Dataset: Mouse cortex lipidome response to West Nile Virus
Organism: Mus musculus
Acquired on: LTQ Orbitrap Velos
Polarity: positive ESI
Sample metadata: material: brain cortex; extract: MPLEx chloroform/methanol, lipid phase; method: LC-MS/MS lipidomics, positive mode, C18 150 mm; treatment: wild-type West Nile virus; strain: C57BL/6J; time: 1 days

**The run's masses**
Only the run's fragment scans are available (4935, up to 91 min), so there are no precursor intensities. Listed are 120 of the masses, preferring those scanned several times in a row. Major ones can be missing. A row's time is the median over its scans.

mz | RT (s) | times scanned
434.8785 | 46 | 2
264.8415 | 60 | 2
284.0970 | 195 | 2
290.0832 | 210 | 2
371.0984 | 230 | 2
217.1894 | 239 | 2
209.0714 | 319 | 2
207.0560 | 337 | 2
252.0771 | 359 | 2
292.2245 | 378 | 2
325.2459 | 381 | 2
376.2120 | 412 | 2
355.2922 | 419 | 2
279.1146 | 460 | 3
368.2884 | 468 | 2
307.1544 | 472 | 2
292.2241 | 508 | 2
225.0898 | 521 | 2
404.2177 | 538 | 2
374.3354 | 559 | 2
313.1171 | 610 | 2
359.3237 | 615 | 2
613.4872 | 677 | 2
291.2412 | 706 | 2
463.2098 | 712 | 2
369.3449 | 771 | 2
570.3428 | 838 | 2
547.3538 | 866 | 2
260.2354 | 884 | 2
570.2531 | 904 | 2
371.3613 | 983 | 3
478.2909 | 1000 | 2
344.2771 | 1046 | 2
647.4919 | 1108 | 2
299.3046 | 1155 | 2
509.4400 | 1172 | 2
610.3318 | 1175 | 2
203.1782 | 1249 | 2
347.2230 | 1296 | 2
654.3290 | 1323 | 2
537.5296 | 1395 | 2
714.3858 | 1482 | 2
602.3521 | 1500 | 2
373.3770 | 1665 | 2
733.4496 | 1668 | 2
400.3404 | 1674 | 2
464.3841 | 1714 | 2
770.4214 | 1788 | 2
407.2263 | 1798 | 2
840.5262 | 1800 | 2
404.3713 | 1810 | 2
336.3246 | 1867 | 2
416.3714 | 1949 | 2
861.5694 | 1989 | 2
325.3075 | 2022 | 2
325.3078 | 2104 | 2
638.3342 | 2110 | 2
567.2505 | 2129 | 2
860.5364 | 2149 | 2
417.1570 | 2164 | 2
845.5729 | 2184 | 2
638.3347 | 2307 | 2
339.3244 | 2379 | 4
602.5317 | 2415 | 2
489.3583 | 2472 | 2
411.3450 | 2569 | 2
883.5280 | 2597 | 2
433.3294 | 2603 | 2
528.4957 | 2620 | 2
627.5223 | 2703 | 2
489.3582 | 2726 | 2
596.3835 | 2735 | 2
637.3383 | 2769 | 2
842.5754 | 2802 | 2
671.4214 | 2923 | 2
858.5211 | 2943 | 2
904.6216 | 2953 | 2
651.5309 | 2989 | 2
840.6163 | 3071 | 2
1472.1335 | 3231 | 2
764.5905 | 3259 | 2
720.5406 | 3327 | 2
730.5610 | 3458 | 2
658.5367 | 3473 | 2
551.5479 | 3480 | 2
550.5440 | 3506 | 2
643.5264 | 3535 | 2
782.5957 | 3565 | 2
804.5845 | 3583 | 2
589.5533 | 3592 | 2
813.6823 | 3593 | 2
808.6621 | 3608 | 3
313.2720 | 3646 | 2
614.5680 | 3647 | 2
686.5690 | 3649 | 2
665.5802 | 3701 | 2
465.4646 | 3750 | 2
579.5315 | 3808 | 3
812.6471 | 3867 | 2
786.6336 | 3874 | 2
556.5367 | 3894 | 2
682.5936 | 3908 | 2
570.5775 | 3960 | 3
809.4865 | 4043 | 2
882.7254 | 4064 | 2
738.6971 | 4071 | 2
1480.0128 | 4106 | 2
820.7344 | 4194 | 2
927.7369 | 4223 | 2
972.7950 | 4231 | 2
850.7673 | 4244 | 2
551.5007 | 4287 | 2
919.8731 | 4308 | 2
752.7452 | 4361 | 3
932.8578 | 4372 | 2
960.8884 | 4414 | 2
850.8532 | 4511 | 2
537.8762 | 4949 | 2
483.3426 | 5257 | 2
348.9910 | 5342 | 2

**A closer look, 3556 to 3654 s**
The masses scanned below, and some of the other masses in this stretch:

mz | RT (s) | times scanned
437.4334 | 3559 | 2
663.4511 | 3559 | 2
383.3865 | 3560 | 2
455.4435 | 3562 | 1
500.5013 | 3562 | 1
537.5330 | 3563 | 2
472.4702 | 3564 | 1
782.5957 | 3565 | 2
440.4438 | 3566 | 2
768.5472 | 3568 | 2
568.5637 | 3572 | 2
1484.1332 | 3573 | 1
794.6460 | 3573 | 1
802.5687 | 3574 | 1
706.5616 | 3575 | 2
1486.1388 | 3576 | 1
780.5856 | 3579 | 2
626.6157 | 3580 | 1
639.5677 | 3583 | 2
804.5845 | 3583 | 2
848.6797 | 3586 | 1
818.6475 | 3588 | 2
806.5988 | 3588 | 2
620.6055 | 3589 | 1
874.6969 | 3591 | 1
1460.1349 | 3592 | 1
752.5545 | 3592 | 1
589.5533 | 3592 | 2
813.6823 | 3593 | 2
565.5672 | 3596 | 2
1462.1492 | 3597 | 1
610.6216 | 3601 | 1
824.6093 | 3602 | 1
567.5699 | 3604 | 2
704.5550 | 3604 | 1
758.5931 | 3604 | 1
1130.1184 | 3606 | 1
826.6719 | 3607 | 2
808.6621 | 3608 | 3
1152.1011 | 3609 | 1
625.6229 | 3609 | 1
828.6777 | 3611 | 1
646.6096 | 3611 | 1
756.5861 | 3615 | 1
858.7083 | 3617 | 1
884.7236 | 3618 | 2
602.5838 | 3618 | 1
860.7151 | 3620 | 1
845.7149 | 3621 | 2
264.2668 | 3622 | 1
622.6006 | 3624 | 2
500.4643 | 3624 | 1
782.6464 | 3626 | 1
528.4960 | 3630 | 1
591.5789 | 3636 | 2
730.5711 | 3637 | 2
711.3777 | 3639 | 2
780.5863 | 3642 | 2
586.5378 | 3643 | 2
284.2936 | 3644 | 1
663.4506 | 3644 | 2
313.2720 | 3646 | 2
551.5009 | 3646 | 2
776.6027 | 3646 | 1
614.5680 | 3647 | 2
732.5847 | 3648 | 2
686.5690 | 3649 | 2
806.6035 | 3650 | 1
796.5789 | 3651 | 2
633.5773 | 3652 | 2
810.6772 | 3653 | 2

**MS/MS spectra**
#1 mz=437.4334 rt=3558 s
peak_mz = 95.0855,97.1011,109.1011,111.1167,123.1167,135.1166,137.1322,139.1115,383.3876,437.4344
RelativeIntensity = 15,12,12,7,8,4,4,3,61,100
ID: Best ion formula, uncertain: C29H57O2+. Another ion of the same compound would help confirm this.
Peak formulas, by exact mass:
- 95.0855 = C7H11+
- 97.1011 = C7H13+
- 109.1011 = C8H13+
- 111.1167 = C8H15+
- 123.1167 = C9H15+
- 135.1166 = C10H15+
- 137.1322 = C10H17+
- 139.1115 = C9H15O+
- 383.3876 = C25H51O2+ loss of C4H6
- 437.4344 = C29H57O2+ (precursor)

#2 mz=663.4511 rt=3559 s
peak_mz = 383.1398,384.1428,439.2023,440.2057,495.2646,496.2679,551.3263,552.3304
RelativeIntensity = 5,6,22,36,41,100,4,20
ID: [M+H]+ of C42H63O4P; best candidate, uncertain: Tris(2,4-di-tert-butylphenyl)phosphate, CC(C)(C)c1ccc(OP(=O)(Oc2ccc(C(C)(C)C)cc2C(C)(C)C)Oc2ccc(C(C)(C)C)cc2C(C)(C)C)c(C(C)(C)C)c1. Some main peaks are unassigned, so the spectrum may be mixed.

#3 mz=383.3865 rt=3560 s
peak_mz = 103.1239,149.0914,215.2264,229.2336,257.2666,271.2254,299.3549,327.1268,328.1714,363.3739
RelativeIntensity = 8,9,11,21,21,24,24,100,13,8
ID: Best ion formula, uncertain: C25H51O2+. This scan alone may not settle the call. Some main peaks are unassigned, so the spectrum may be mixed.

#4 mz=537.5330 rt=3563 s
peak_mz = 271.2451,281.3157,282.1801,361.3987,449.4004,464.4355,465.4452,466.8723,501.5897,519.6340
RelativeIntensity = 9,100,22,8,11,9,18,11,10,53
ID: Ion formula C34H69N2O2+; adduct and structure open. This scan alone may not settle the call.

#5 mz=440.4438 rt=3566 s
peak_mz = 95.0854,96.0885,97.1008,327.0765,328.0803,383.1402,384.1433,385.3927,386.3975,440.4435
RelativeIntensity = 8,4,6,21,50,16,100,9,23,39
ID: Best ion formula, uncertain: C28H58NO2+. This scan alone may not settle the call. Some main peaks are unassigned, so the spectrum may be mixed.

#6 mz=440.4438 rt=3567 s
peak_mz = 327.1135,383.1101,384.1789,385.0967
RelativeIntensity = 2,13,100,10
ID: Best ion formula, uncertain: C28H58NO2+. Some main peaks are unassigned, so the spectrum may be mixed.

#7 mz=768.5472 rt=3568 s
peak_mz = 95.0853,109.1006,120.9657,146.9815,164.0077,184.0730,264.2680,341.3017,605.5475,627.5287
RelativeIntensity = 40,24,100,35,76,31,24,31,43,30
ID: Best ion formula, uncertain: C41H80NNaO8P+. Likely class: Glycerophospholipids.
Peak formulas, by exact mass:
- 95.0853 = C7H11+
- 109.1006 = C8H13+
- 146.9815 = C2H5NaO4P+
- 164.0077 = C2H8NNaO4P+
- 264.2680 = C18H34N+
- 627.5287 = C39H72NaO4+

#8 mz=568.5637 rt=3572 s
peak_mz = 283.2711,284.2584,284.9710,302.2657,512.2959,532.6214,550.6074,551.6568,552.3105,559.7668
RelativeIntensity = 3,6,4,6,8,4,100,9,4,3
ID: Best ion formula, uncertain: C36H74NO3+. Some main peaks are unassigned, so the spectrum may be mixed.

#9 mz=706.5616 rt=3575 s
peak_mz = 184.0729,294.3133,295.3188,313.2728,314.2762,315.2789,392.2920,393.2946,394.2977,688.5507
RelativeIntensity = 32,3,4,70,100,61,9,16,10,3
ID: Best ion formula, uncertain: C39H79NO7P+. The selected precursor is its M+2 isotope peak.

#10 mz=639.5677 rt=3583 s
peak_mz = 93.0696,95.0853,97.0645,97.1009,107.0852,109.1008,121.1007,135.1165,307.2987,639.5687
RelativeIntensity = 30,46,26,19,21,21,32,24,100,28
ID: Best ion formula, uncertain: C43H75O3+.
Peak formulas, by exact mass:
- 93.0696 = C7H9+
- 95.0853 = C7H11+
- 97.0645 = C6H9O+
- 97.1009 = C7H13+
- 107.0852 = C8H11+
- 109.1008 = C8H13+
- 121.1007 = C9H13+
- 135.1165 = C10H15+
- 307.2987 = C21H39O+
- 639.5687 = C43H75O3+ (precursor)

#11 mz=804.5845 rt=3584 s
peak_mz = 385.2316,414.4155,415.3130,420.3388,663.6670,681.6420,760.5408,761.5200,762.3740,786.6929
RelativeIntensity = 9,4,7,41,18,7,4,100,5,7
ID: Ion formula C47H83NO7P+; adduct and structure open. This scan alone may not settle the call. Some main peaks are unassigned, so the spectrum may be mixed.

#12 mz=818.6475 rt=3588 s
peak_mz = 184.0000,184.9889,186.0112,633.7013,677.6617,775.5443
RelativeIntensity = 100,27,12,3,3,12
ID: Tentatively the lipid HexCer 41:2;O2 (C47H89NO8, [M+Na]+). Another ion of the same compound would help confirm this.

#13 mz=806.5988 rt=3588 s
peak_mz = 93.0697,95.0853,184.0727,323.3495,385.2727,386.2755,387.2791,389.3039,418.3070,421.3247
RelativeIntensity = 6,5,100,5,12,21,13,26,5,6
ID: Best ion formula, uncertain: C47H85NO7P+.
Peak formulas, by exact mass:
- 93.0697 = C7H9+
- 95.0853 = C7H11+
- 184.0727 = C5H15NO4P+
- 385.2727 = C25H37O3+
- 389.3039 = C25H41O3+
- 418.3070 = C22H45NO4P+

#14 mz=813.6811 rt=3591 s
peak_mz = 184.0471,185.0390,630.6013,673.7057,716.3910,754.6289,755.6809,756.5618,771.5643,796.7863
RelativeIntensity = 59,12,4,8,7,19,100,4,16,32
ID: Best ion formula, uncertain: C47H94N2O6P+. This scan alone may not settle the call.

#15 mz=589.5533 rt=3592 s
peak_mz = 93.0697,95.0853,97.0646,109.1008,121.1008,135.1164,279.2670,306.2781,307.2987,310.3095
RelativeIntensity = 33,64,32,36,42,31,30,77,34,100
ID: Best ion formula, uncertain: C39H73O3+.
Peak formulas, by exact mass:
- 93.0697 = C7H9+
- 95.0853 = C7H11+
- 97.0646 = C6H9O+
- 109.1008 = C8H13+
- 121.1008 = C9H13+
- 135.1164 = C10H15+
- 279.2670 = C19H35O+
- 307.2987 = C21H39O+

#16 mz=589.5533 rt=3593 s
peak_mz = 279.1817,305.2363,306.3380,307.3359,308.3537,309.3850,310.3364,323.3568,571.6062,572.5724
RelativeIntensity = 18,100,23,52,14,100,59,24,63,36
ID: Best ion formula, uncertain: C39H73O3+. This scan alone may not settle the call. Some main peaks are unassigned, so the spectrum may be mixed.

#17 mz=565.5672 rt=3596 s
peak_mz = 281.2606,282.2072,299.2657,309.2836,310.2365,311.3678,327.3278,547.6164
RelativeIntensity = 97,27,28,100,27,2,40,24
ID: Ion formula C36H73N2O2+; adduct and structure open. This scan alone may not settle the call. Some main peaks are unassigned, so the spectrum may be mixed.

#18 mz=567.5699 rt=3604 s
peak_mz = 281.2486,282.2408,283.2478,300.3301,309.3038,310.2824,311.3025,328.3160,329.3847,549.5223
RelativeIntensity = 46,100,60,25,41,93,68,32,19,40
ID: Best ion formula, uncertain: C36H73N2O2+. The selected precursor is its M+2 isotope peak.

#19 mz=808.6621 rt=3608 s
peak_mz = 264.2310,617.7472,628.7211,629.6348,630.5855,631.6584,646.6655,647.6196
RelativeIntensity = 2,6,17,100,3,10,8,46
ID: Ion formula C48H90NO8+; adduct and structure open. This scan alone may not settle the call.

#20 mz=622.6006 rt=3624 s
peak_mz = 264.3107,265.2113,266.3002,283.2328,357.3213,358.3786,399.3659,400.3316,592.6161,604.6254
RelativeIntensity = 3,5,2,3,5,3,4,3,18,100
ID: Reads as inorganic or metal-containing ion. This scan alone may not settle the call.

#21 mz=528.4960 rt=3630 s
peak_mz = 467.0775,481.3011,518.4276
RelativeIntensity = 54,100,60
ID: Best ion formula, uncertain: C32H66NO4+.

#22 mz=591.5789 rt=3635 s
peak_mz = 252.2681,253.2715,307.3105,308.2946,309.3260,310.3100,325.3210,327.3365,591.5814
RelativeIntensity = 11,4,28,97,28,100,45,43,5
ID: [M+H]+ of C38H74N2O2; a weak lead is N-[2-[[(Z)-octadec-9-enoyl]amino]ethyl]octadecanamide, CCCCCCCCC=CCCCCCCCC(=O)NCCNC(=O)CCCCCCCCCCCCCCCCC or something close to it. Likely class: Fatty Acyls.
Peak formulas, by exact mass:
- 252.2681 = C17H34N+
- 307.3105 = C20H39N2+
- 308.2946 = C20H38NO+
- 309.3260 = C20H41N2+
- 310.3100 = C20H40NO+
- 325.3210 = C20H41N2O+
- 327.3365 = C20H43N2O+
- 591.5814 = C38H75N2O2+ (precursor)

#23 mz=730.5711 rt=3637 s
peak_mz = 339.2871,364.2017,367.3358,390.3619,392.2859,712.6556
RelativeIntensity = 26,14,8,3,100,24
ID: Ion formula C41H81NO7P+; adduct and structure open.

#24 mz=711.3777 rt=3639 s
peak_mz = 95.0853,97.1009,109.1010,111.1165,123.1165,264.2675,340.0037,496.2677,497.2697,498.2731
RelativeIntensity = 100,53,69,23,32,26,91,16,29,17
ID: Low-mass fragments fit 123.1165 C9H15+, 111.1165 C8H15+, 109.1010 C8H13+, 97.1009 C7H13+, 95.0853 C7H11+.

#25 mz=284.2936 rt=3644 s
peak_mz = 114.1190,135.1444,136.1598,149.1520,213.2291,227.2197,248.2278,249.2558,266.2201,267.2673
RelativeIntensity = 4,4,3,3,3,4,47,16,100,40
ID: Best ion formula, uncertain: C18H38NO+. Some main peaks are unassigned, so the spectrum may be mixed.

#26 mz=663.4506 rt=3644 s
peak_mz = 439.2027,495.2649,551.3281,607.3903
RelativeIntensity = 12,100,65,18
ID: [M+H]+ of C42H63O4P, probably Tris(2,4-di-tert-butylphenyl)phosphate, CC(C)(C)c1ccc(OP(=O)(Oc2ccc(C(C)(C)C)cc2C(C)(C)C)Oc2ccc(C(C)(C)C)cc2C(C)(C)C)c(C(C)(C)C)c1. Likely class: Organic phosphoric acids and derivatives.
Chance of each structure for C42H63O4P [M+H]+:
- Tris(2,4-di-tert-butylphenyl)phosphate, CC(C)(C)c1ccc(OP(=O)(Oc2ccc(C(C)(C)C)cc2C(C)(C)C)Oc2ccc(C(C)(C)C)cc2C(C)(C)C)c(C(C)(C)C)c1: 0.80
- tris(3,5-ditert-butylphenyl) phosphate, CC(C)(C)c1cc(OP(=O)(Oc2cc(C(C)(C)C)cc(C(C)(C)C)c2)Oc2cc(C(C)(C)C)cc(C(C)(C)C)c2)cc(C(C)(C)C)c1: 0.04
- none of these: 0.16
Peak formulas, by exact mass:
- 439.2027 = C26H32O4P+
- 495.2649 = C30H40O4P+
- 551.3281 = C34H48O4P+
- 607.3903 = C38H56O4P+ loss of C4H8

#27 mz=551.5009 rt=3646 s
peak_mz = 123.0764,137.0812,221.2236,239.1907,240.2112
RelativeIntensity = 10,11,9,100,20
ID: Best ion formula, uncertain: C35H67O4+.

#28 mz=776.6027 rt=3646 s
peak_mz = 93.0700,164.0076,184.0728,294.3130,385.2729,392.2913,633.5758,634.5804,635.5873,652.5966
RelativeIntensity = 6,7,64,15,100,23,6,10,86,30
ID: Precursor loses C2H8NO4P to 635.5873. Low-mass fragments fit 93.0700 C7H9+.

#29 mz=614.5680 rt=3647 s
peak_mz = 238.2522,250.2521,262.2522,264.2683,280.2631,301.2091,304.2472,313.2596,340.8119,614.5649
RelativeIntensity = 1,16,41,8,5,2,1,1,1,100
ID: Ranked ion formulas (unconfirmed): C37H76NO5+, score 0.88. Assuming C37H76NO5+: assigned ions: 280.2631 C18H34NO+, 264.2683 C18H34N+, 262.2522 C18H32N+, 250.2521 C17H32N+.

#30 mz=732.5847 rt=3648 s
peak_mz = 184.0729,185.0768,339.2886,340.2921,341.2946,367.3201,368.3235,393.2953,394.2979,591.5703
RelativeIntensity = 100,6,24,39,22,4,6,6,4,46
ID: Best ion formula, uncertain: C41H83NO7P+. Likely class: Glycerophospholipids.
Peak formulas, by exact mass:
- 184.0729 = C5H15NO4P+
- 339.2886 = C21H39O3+
- 591.5703 = C39H75O3+

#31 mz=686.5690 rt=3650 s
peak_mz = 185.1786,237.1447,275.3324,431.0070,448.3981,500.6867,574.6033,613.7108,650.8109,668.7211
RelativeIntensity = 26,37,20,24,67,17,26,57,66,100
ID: Ion formula C43H76NO5+; adduct and structure open. This scan alone may not settle the call.

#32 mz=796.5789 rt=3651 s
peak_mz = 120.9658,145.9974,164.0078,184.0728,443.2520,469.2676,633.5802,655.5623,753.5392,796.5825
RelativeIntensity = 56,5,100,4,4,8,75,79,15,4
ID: Likely formula C43H84NO8P ([M+Na]+, ion C43H84NNaO8P+). Likely class: Glycerophospholipids.
Peak formulas, by exact mass:
- 145.9974 = C2H6NNaO3P+
- 164.0078 = C2H8NNaO4P+
- 469.2676 = C23H43NaO6P+
- 655.5623 = C41H76NaO4+
- 753.5392 = C41H79NaO8P+ loss of C2H5N
- 796.5825 = C43H84NNaO8P+ (precursor)

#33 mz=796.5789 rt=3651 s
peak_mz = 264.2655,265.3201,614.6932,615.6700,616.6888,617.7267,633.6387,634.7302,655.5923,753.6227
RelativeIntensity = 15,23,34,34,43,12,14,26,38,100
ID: Best ion formula, uncertain: C43H84NNaO8P+. This scan alone may not settle the call. Some main peaks are unassigned, so the spectrum may be mixed.

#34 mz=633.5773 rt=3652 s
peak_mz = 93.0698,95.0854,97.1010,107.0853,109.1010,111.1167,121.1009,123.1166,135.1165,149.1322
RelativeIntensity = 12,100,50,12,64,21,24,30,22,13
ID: Best ion formula, uncertain: C41H77O4+.
Peak formulas, by exact mass:
- 93.0698 = C7H9+
- 95.0854 = C7H11+
- 97.1010 = C7H13+
- 107.0853 = C8H11+
- 109.1010 = C8H13+
- 111.1167 = C8H15+
- 121.1009 = C9H13+
- 123.1166 = C9H15+
- 135.1165 = C10H15+
- 149.1322 = C11H17+

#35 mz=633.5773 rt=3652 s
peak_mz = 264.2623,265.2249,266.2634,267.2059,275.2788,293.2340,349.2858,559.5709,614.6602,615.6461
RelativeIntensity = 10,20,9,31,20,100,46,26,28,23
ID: Best ion formula, uncertain: C41H77O4+. This scan alone may not settle the call.

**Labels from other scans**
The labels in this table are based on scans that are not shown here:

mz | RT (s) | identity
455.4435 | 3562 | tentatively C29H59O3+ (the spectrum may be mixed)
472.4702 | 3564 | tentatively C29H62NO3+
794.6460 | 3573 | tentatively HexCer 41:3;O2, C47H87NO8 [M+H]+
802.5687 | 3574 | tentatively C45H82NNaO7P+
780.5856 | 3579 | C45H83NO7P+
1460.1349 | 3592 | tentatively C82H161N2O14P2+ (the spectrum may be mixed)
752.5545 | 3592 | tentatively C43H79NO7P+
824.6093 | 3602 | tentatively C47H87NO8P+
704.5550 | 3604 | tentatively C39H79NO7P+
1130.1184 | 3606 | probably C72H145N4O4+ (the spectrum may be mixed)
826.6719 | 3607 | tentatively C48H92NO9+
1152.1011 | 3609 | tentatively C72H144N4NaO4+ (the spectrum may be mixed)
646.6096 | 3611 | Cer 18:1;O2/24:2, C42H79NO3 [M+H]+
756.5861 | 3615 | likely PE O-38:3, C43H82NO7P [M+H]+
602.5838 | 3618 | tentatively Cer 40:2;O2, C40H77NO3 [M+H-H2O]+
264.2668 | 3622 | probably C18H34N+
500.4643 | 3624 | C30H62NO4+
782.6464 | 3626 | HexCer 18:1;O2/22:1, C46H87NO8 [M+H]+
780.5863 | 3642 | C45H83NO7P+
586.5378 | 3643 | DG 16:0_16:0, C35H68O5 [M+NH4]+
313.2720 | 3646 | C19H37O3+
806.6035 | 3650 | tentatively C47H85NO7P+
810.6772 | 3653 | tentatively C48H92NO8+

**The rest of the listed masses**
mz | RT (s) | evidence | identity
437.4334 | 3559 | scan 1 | tentatively C29H57O2+
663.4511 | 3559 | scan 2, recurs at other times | tentatively Tris(2,4-di-tert-butylphenyl)phosphate, C42H63O4P [M+H]+ (the spectrum may be mixed), usually a lab contaminant (perhaps background, or a peak's tail)
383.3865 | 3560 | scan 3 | tentatively C25H51O2+ (the spectrum may be mixed)
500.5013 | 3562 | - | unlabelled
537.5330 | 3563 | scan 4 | probably C34H69N2O2+
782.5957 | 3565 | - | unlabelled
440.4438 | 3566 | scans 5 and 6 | tentatively C28H58NO2+ (the spectrum may be mixed)
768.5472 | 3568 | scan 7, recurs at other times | tentatively C41H80NNaO8P+ (perhaps background, or a peak's tail)
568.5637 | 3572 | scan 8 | tentatively C36H74NO3+ (the spectrum may be mixed)
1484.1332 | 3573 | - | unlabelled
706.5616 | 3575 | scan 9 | perhaps an isotope peak of C39H79NO7P+
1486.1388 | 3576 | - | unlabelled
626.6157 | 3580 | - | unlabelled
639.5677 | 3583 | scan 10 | tentatively C43H75O3+
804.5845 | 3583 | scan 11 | probably C47H83NO7P+ (the spectrum may be mixed)
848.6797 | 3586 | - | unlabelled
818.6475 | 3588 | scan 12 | tentatively HexCer 41:2;O2, C47H89NO8 [M+Na]+
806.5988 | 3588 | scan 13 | tentatively C47H85NO7P+
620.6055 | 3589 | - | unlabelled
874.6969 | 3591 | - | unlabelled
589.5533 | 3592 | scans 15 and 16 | tentatively C39H73O3+
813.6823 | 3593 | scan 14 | tentatively C47H94N2O6P+
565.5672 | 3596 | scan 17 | probably C36H73N2O2+ (the spectrum may be mixed)
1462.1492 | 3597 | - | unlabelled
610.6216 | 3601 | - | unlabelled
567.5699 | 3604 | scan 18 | perhaps an isotope peak of C36H73N2O2+
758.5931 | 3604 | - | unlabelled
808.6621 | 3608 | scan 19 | probably C48H90NO8+
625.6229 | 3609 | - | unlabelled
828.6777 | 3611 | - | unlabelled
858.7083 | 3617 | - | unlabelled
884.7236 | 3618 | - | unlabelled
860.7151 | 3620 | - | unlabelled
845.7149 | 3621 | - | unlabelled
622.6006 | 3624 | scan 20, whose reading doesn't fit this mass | unlabelled
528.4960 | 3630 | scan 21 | tentatively C32H66NO4+
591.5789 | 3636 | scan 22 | tentatively N-[2-[[(Z)-octadec-9-enoyl]amino]ethyl]octadecanamide or an isomer, C38H74N2O2 [M+H]+, usually a lab contaminant
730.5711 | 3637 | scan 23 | probably C41H81NO7P+
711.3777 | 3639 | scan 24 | unlabelled
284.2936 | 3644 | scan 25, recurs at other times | tentatively C18H38NO+ (the spectrum may be mixed) (perhaps background, or a peak's tail)
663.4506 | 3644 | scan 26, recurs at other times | likely Tris(2,4-di-tert-butylphenyl)phosphate, C42H63O4P [M+H]+, usually a lab contaminant (perhaps background, or a peak's tail)
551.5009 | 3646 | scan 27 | tentatively C35H67O4+
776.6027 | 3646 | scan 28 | unlabelled
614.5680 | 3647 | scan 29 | unlabelled
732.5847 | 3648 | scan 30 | tentatively C41H83NO7P+
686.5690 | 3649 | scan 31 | probably C43H76NO5+
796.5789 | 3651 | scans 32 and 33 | probably C43H84NO8P [M+Na]+
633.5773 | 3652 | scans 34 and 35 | tentatively C41H77O4+